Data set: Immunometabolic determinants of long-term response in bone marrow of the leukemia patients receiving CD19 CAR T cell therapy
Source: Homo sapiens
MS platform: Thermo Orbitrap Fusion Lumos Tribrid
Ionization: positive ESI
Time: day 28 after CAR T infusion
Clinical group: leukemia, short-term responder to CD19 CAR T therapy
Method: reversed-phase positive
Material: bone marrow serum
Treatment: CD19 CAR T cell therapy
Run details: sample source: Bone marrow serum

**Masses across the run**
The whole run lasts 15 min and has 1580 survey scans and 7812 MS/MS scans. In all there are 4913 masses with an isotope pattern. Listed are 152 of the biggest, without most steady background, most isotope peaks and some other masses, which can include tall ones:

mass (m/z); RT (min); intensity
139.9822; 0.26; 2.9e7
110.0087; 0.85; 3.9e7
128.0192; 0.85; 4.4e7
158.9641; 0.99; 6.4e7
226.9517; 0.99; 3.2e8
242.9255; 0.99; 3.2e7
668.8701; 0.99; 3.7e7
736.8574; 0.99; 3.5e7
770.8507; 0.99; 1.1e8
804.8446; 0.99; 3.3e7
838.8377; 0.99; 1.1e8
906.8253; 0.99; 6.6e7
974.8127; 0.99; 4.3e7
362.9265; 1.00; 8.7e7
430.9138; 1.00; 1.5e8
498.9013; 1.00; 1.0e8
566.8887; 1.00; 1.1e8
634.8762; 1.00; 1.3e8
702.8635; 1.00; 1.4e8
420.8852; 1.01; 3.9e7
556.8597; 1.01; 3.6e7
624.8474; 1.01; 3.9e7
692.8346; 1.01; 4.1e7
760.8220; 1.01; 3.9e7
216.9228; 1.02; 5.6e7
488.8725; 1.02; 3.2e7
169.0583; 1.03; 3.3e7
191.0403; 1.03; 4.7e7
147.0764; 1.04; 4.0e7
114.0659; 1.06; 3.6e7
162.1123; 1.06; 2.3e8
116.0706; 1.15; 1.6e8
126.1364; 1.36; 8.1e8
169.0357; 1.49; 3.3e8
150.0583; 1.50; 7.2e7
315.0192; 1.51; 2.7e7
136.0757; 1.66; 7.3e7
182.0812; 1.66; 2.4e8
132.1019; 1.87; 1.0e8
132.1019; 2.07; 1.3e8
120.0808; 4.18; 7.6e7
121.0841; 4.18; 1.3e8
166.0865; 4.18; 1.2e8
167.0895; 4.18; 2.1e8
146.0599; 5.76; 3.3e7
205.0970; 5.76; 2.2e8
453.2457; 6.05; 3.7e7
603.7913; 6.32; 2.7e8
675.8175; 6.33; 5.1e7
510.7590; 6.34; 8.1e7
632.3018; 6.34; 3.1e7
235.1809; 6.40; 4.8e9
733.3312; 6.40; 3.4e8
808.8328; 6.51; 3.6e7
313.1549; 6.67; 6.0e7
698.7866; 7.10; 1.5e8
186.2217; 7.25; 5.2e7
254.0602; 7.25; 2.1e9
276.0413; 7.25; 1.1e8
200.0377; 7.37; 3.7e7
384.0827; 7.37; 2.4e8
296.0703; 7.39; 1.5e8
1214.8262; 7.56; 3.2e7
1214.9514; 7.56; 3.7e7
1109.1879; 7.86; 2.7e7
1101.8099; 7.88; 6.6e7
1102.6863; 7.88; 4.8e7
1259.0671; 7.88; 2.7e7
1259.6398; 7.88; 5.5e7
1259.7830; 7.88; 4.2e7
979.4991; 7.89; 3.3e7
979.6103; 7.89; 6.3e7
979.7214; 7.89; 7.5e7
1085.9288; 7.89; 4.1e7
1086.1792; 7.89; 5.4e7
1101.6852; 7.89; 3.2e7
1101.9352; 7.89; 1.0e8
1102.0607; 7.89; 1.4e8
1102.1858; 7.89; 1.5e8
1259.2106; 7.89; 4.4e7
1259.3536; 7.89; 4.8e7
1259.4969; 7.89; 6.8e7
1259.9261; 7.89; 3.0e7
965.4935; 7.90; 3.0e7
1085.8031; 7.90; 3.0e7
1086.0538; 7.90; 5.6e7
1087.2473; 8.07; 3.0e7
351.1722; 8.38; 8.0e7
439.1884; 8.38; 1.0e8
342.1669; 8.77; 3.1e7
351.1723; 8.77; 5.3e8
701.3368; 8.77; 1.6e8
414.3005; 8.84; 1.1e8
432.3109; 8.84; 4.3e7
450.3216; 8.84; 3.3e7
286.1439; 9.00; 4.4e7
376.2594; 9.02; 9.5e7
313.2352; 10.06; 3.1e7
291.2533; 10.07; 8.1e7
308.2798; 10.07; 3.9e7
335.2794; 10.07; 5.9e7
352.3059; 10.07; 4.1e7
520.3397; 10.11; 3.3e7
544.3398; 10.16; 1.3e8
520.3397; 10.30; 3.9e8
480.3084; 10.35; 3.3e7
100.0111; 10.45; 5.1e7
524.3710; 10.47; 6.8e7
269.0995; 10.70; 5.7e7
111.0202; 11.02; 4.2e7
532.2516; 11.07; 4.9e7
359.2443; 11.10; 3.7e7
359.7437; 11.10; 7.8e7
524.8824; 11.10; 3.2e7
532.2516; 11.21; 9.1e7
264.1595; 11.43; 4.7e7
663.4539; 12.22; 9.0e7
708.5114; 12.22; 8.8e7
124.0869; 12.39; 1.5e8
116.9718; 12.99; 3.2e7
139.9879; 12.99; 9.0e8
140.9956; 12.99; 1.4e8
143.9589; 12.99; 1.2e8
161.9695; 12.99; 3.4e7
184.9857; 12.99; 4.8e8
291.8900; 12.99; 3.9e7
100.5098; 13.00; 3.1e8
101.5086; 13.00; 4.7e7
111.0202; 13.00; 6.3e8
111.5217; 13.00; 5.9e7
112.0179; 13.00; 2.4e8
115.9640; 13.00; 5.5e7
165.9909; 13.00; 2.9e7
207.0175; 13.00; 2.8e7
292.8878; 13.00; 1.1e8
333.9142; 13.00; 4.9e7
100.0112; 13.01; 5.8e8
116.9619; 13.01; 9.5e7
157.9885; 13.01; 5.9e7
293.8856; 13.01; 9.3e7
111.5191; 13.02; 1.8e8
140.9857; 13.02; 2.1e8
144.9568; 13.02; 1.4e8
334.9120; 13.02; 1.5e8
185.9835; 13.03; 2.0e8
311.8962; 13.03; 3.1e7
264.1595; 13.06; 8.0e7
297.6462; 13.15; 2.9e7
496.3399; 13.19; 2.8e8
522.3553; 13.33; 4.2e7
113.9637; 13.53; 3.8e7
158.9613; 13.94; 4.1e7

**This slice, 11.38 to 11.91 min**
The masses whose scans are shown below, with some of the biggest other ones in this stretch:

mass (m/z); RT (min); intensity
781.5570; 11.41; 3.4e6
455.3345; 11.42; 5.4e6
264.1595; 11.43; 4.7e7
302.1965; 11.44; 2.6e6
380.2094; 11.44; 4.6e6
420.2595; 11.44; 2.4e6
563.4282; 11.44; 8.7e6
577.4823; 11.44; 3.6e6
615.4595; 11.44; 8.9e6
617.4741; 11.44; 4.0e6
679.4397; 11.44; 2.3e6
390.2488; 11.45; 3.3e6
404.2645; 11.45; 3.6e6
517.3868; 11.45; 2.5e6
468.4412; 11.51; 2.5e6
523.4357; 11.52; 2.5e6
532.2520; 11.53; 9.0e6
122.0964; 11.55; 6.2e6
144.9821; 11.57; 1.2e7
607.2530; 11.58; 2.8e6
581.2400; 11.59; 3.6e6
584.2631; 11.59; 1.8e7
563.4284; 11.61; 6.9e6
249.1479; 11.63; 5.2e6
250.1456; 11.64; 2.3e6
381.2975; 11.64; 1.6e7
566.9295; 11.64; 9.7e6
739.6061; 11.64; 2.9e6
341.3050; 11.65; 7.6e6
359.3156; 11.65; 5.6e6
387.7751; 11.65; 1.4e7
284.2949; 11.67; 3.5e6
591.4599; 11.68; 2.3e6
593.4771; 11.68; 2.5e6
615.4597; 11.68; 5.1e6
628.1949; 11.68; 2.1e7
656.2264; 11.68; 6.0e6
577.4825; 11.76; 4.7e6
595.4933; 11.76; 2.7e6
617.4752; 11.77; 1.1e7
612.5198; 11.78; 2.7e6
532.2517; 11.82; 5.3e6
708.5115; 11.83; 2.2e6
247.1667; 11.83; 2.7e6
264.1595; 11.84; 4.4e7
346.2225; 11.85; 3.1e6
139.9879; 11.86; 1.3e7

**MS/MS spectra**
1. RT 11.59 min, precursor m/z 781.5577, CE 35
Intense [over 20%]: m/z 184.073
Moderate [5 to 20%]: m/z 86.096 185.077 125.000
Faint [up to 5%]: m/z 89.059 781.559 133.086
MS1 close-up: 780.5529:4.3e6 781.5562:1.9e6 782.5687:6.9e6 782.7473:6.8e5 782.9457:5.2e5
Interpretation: Likely the lipid PC 36:5 (C44H78NO8P, [M+H]+). What was isolated is the M+1 isotope of that ion. Estimated probability 0.84.

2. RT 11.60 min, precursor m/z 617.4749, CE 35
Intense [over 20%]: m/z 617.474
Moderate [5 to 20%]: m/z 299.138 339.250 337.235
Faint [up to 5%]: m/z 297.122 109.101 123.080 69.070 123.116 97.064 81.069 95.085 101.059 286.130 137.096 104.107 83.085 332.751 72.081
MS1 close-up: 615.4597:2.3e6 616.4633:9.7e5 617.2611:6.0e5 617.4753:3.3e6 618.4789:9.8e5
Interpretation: C36H66NaO6+; most likely C36H66O6 as [M+Na]+. No structure assigned. Another ion of the same compound would help confirm this. Estimated probability 0.70.
Assigned peaks: 69.070 = C5H9+; 81.069 = C6H9+; 83.085 = C6H11+; 95.085 = C7H11+; 97.064 = C6H9O+; 101.059 = C5H9O2+; 109.101 = C8H13+; 123.080 = C8H11O+; 123.116 = C9H15+; 137.096 = C9H13O+; 337.235 = C18H34NaO4+; 339.250 = C18H36NaO4+; 617.474 = C36H66NaO6+ precursor

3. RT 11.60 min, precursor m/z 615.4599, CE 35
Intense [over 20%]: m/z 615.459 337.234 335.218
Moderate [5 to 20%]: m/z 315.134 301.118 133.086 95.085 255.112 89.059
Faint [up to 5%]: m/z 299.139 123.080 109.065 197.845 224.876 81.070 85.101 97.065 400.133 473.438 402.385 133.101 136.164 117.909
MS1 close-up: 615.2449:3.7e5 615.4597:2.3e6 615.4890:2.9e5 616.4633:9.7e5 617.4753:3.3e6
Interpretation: Ion formula probably C36H64NaO6+. This scan alone may not settle the call. Estimated probability 0.79.
Assigned peaks: 81.070 = C6H9+; 85.101 = C6H13+; 95.085 = C7H11+; 97.065 = C6H9O+; 109.065 = C7H9O+; 123.080 = C8H11O+; 335.218 = C18H32NaO4+; 337.234 = C18H34NaO4+; 615.459 = C36H64NaO6+ precursor

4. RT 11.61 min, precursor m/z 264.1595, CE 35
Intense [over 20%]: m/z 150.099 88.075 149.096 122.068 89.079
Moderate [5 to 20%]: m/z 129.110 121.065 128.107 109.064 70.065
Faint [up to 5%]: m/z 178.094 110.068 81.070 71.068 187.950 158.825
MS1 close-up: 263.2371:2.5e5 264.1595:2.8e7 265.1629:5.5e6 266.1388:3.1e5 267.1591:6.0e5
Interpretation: C15H22NO3+; most likely C15H21NO3 as [M+H]+. No structure assigned. Much of the strong signal is not assigned to this ion.

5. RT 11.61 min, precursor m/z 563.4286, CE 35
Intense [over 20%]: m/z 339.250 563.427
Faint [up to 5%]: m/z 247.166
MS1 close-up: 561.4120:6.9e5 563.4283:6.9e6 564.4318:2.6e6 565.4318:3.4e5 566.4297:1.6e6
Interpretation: Ion formula probably C32H60NaO6+. Estimated probability 0.60.
Assigned peaks: 339.250 = C18H36NaO4+; 563.427 = C32H60NaO6+ precursor

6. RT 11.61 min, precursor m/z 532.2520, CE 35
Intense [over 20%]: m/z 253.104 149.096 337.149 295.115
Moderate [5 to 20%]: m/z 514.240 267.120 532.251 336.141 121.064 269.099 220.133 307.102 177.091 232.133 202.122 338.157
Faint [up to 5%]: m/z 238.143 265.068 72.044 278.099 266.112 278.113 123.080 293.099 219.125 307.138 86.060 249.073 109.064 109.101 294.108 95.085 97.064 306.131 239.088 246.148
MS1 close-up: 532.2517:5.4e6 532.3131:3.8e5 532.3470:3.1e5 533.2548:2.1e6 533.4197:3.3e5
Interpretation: Precursor loses H2O to 514.240. Ranked ion formulas (unconfirmed): C26H39NNaO9+ 0.78. Top candidate: [M+Na]+ of C26H39NO9. Assuming C26H39NNaO9+: fragments: 514.240 C26H37NNaO8+, 338.157 C15H25NNaO6+, 337.149 C14H25O9+, 336.141 C15H23NNaO6+, 307.102 C12H19O9+, 295.115 C13H20NaO6+, 278.099 C12H17NNaO5+, 269.099 C11H18NaO6+, 267.120 C12H20NaO5+, 265.068 C11H14NaO6+, 253.104 C11H18NaO5+, 238.143 C13H20NO3+, 232.133 C14H18NO2+, 220.133 C13H18NO2+, 202.122 C13H16NO+, 177.091 C11H13O2+, 149.096 C10H13O+, 121.064 C8H9O+, 72.044 C3H6NO+. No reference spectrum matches.

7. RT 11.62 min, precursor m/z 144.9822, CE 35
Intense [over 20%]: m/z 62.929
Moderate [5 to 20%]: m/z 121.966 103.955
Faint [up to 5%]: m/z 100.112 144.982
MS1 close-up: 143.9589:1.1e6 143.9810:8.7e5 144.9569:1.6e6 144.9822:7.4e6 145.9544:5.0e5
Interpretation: Reads as inorganic or metal-containing ion. Estimated probability 0.80.

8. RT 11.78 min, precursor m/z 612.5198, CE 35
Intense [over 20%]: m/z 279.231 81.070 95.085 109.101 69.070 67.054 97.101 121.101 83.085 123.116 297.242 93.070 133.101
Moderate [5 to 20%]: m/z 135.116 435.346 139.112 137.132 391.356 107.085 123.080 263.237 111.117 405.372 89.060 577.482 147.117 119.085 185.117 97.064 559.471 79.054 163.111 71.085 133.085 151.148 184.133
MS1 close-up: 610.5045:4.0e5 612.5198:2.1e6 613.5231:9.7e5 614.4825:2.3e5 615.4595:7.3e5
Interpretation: Appears at about the same time as scan 2, and together they fit one molecule, C36H66O6, as [M+Na]+ there and [M+NH4]+ here. Likely the lipid FA 36:3;O4 (C36H66O6, [M+NH4]+). Estimated probability 0.80.
Assigned peaks: 67.054 = C5H7+; 69.070 = C5H9+; 71.085 = C5H11+; 79.054 = C6H7+; 81.070 = C6H9+; 83.085 = C6H11+; 93.070 = C7H9+; 95.085 = C7H11+; 97.064 = C6H9O+; 97.101 = C7H13+; 107.085 = C8H11+; 109.101 = C8H13+; 111.117 = C8H15+; 119.085 = C9H11+; 121.101 = C9H13+; 123.080 = C8H11O+; 123.116 = C9H15+; 133.101 = C10H13+; 135.116 = C10H15+; 137.132 = C10H17+; 139.112 = C9H15O+; 147.117 = C11H15+; 151.148 = C11H19+; 163.111 = C11H15O+; 184.133 = C10H18NO2+; 185.117 = C10H17O3+; 263.237 = C18H31O+; 279.231 = C18H31O2+; 297.242 = C18H33O3+; 391.356 = C26H47O2+; 405.372 = C27H49O2+; 559.471 = C36H63O4+ (loss of 2 H2O + NH3); 577.482 = C36H65O5+ (loss of H2O + NH3)

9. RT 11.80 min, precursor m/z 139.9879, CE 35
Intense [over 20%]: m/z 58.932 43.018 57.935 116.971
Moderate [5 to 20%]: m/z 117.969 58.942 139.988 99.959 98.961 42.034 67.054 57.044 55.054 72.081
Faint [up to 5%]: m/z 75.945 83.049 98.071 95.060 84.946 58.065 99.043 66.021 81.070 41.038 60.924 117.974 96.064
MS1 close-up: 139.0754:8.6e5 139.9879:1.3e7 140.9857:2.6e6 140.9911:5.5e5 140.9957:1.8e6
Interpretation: Reads as inorganic or metal-containing ion. Estimated probability 0.80.

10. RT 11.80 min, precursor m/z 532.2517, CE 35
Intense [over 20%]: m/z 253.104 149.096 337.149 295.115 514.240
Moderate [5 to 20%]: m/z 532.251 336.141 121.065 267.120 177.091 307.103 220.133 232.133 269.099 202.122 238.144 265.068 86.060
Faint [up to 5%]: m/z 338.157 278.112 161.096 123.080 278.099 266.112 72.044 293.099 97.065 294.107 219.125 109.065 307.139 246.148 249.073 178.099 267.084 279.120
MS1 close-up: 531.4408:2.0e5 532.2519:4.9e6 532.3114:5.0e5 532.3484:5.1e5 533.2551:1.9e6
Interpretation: Precursor loses H2O to 514.240. Ranked ion formulas (unconfirmed): C26H39NNaO9+ 0.81. Top candidate: [M+Na]+ of C26H39NO9. Assuming C26H39NNaO9+: fragments: 514.240 C26H37NNaO8+, 338.157 C15H25NNaO6+, 337.149 C14H25O9+, 336.141 C15H23NNaO6+, 307.103 C12H19O9+, 295.115 C13H20NaO6+, 278.099 C12H17NNaO5+, 269.099 C11H18NaO6+, 267.120 C12H20NaO5+, 265.068 C11H14NaO6+, 253.104 C11H18NaO5+, 238.144 C13H20NO3+, 232.133 C14H18NO2+, 220.133 C13H18NO2+, 202.122 C13H16NO+, 177.091 C11H13O2+, 161.096 C11H13O+, 149.096 C10H13O+, 123.080 C8H11O+, 121.065 C8H9O+, 86.060 C4H8NO+. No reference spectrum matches.

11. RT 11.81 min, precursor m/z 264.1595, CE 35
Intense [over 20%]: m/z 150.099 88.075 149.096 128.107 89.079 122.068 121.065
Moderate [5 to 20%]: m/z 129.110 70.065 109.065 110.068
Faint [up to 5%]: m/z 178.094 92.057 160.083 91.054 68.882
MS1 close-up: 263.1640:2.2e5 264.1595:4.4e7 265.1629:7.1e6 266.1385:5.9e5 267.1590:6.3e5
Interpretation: C15H22NO3+; most likely C15H21NO3 as [M+H]+. No structure assigned. Much of the strong signal is not assigned to this ion.

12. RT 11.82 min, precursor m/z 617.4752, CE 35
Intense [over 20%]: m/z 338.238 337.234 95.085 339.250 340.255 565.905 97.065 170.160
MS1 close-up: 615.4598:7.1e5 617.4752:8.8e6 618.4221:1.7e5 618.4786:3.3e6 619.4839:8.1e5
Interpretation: Appears at about the same time as scan 8, and the two masses fit one molecule, C36H66O6, as [M+NH4]+ there and [M+Na]+ here. So this ion is probably C36H66NaO6+.

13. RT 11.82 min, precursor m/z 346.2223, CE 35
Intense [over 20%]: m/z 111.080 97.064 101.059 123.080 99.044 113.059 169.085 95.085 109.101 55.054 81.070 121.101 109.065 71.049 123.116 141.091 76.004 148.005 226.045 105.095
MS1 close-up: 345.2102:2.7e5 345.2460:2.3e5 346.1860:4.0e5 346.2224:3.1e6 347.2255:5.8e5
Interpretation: C17H32NO6+; most likely C17H28O6 as [M+NH4]+. No structure assigned. Estimated probability 0.81.
Assigned peaks: 55.054 = C4H7+; 71.049 = C4H7O+; 81.070 = C6H9+; 95.085 = C7H11+; 97.064 = C6H9O+; 99.044 = C5H7O2+; 101.059 = C5H9O2+; 109.065 = C7H9O+; 109.101 = C8H13+; 111.080 = C7H11O+; 113.059 = C6H9O2+; 121.101 = C9H13+; 123.080 = C8H11O+; 123.116 = C9H15+; 141.091 = C8H13O2+; 169.085 = C9H13O3+

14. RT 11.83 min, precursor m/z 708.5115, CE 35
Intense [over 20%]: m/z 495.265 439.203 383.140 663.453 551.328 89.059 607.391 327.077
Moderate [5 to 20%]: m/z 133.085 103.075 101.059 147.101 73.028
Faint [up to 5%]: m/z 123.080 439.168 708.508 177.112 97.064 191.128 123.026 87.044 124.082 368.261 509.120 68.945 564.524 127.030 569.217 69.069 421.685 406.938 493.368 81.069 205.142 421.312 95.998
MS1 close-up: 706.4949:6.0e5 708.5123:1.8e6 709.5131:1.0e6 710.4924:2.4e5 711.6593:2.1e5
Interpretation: Precursor loses C2H7N to 663.453. By mass alone: 147.101 C7H15O3+, 133.085 C6H13O3+, 103.075 C5H11O2+, 101.059 C5H9O2+, 89.059 C4H9O2+, 73.028 C3H5O2+. No confident formula. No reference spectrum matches.

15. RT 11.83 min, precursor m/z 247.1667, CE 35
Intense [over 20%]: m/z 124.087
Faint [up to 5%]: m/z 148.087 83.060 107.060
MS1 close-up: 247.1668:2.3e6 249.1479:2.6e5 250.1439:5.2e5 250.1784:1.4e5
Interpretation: Ion formula probably C12H19N6+. Estimated probability 0.74.
Assigned peaks: 124.087 = C6H10N3+

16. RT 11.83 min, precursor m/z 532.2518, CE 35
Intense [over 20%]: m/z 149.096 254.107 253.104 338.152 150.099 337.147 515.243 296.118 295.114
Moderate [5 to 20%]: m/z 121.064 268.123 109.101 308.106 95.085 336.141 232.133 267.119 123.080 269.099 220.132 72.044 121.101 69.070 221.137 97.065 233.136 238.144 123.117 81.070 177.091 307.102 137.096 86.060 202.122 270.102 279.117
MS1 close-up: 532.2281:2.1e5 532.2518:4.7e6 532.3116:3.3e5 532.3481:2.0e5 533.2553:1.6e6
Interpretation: By mass alone: 149.096 C10H13O+, 137.096 C9H13O+, 123.117 C9H15+, 123.080 C8H11O+, 121.101 C9H13+, 121.064 C8H9O+, 109.101 C8H13+, 97.065 C6H9O+, 95.085 C7H11+, 86.060 C4H8NO+, 81.070 C6H9+, 72.044 C3H6NO+, 69.070 C5H9+. No confident formula. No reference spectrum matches.

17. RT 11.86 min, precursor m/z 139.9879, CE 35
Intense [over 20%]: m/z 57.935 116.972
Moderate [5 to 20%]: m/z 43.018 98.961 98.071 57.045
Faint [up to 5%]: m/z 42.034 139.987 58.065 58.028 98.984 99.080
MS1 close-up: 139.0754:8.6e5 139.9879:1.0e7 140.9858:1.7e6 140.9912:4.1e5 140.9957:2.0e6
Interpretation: Reads as inorganic or metal-containing ion. Estimated probability 0.80.

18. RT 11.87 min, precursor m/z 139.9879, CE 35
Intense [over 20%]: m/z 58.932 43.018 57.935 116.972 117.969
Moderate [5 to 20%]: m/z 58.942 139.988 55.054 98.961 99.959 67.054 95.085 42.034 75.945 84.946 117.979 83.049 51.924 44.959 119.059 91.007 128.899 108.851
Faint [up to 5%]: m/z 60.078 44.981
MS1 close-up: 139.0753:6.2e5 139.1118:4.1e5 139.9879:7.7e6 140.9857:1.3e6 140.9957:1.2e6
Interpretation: Reads as inorganic or metal-containing ion. Estimated probability 0.80.

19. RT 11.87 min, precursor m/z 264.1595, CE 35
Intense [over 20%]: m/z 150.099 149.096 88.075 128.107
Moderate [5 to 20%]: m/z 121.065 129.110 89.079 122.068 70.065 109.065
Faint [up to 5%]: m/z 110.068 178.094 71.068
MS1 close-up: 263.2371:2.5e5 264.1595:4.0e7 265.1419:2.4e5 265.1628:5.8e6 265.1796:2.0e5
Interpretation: C15H22NO3+; most likely C15H21NO3 as [M+H]+. No structure assigned. Much of the strong signal is not assigned to this ion.

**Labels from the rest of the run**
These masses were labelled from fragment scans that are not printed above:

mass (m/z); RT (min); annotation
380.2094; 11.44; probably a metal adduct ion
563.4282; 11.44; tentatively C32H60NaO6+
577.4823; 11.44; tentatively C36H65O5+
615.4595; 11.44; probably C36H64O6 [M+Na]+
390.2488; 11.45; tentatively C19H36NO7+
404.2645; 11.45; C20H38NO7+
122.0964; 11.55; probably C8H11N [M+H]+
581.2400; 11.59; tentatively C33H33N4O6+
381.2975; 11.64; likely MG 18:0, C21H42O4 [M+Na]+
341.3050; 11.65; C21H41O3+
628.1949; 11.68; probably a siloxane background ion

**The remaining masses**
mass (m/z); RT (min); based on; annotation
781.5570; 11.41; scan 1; perhaps an isotope peak of C44H79NO8P+
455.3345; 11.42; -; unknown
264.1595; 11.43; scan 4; probably C15H21NO3 [M+H]+ (the spectrum may be mixed)
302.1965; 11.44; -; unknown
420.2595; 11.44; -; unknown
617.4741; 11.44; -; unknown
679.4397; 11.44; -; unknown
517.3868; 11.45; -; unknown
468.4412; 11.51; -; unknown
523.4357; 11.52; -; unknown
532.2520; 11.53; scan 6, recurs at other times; unknown (perhaps background, or a peak's tail)
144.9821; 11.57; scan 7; probably an inorganic or metal-containing ion
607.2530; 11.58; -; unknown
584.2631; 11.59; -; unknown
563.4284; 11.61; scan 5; tentatively C32H60NaO6+
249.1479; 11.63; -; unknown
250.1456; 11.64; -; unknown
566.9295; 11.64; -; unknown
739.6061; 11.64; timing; probably [2M+Na]+ of the molecule that gives 381.2975 (likely MG 18:0)
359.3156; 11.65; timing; probably [M+H]+ of the molecule that gives 381.2975 (likely MG 18:0)
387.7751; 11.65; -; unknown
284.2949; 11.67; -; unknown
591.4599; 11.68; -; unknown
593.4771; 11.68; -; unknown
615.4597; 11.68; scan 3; tentatively C36H64NaO6+
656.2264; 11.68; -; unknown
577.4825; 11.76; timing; probably [M+H-H2O]+ of the molecule that gives 612.5198 (likely FA 36:3;O4)
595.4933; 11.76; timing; probably [M+H]+ of the molecule that gives 612.5198 (likely FA 36:3;O4)
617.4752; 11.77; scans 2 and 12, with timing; probably [M+Na]+ of the molecule that gives 612.5198 (likely FA 36:3;O4)
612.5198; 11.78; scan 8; likely FA 36:3;O4, C36H66O6 [M+NH4]+
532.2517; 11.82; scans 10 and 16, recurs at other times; unknown (perhaps background, or a peak's tail)
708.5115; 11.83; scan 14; unknown
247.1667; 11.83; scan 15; tentatively C12H19N6+
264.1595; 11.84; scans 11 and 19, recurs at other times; probably C15H21NO3 [M+H]+ (the spectrum may be mixed) (perhaps background, or a peak's tail)
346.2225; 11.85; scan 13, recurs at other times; probably C17H28O6 [M+NH4]+ (perhaps background, or a peak's tail)
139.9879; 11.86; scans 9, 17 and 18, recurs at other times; probably an inorganic or metal-containing ion (perhaps background, or a peak's tail)

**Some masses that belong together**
- At 11.64 min, 3 masses probably come from one molecule, likely MG 18:0 (C21H42O4): 381.2975 [M+Na]+, 359.3156 [M+H]+ and 739.6061 [2M+Na]+.
- At 11.78 min, 4 masses probably come from one molecule, likely FA 36:3;O4 (C36H66O6): 612.5198 [M+NH4]+, 595.4933 [M+H]+, 617.4752 [M+Na]+ and 577.4825 [M+H-H2O]+.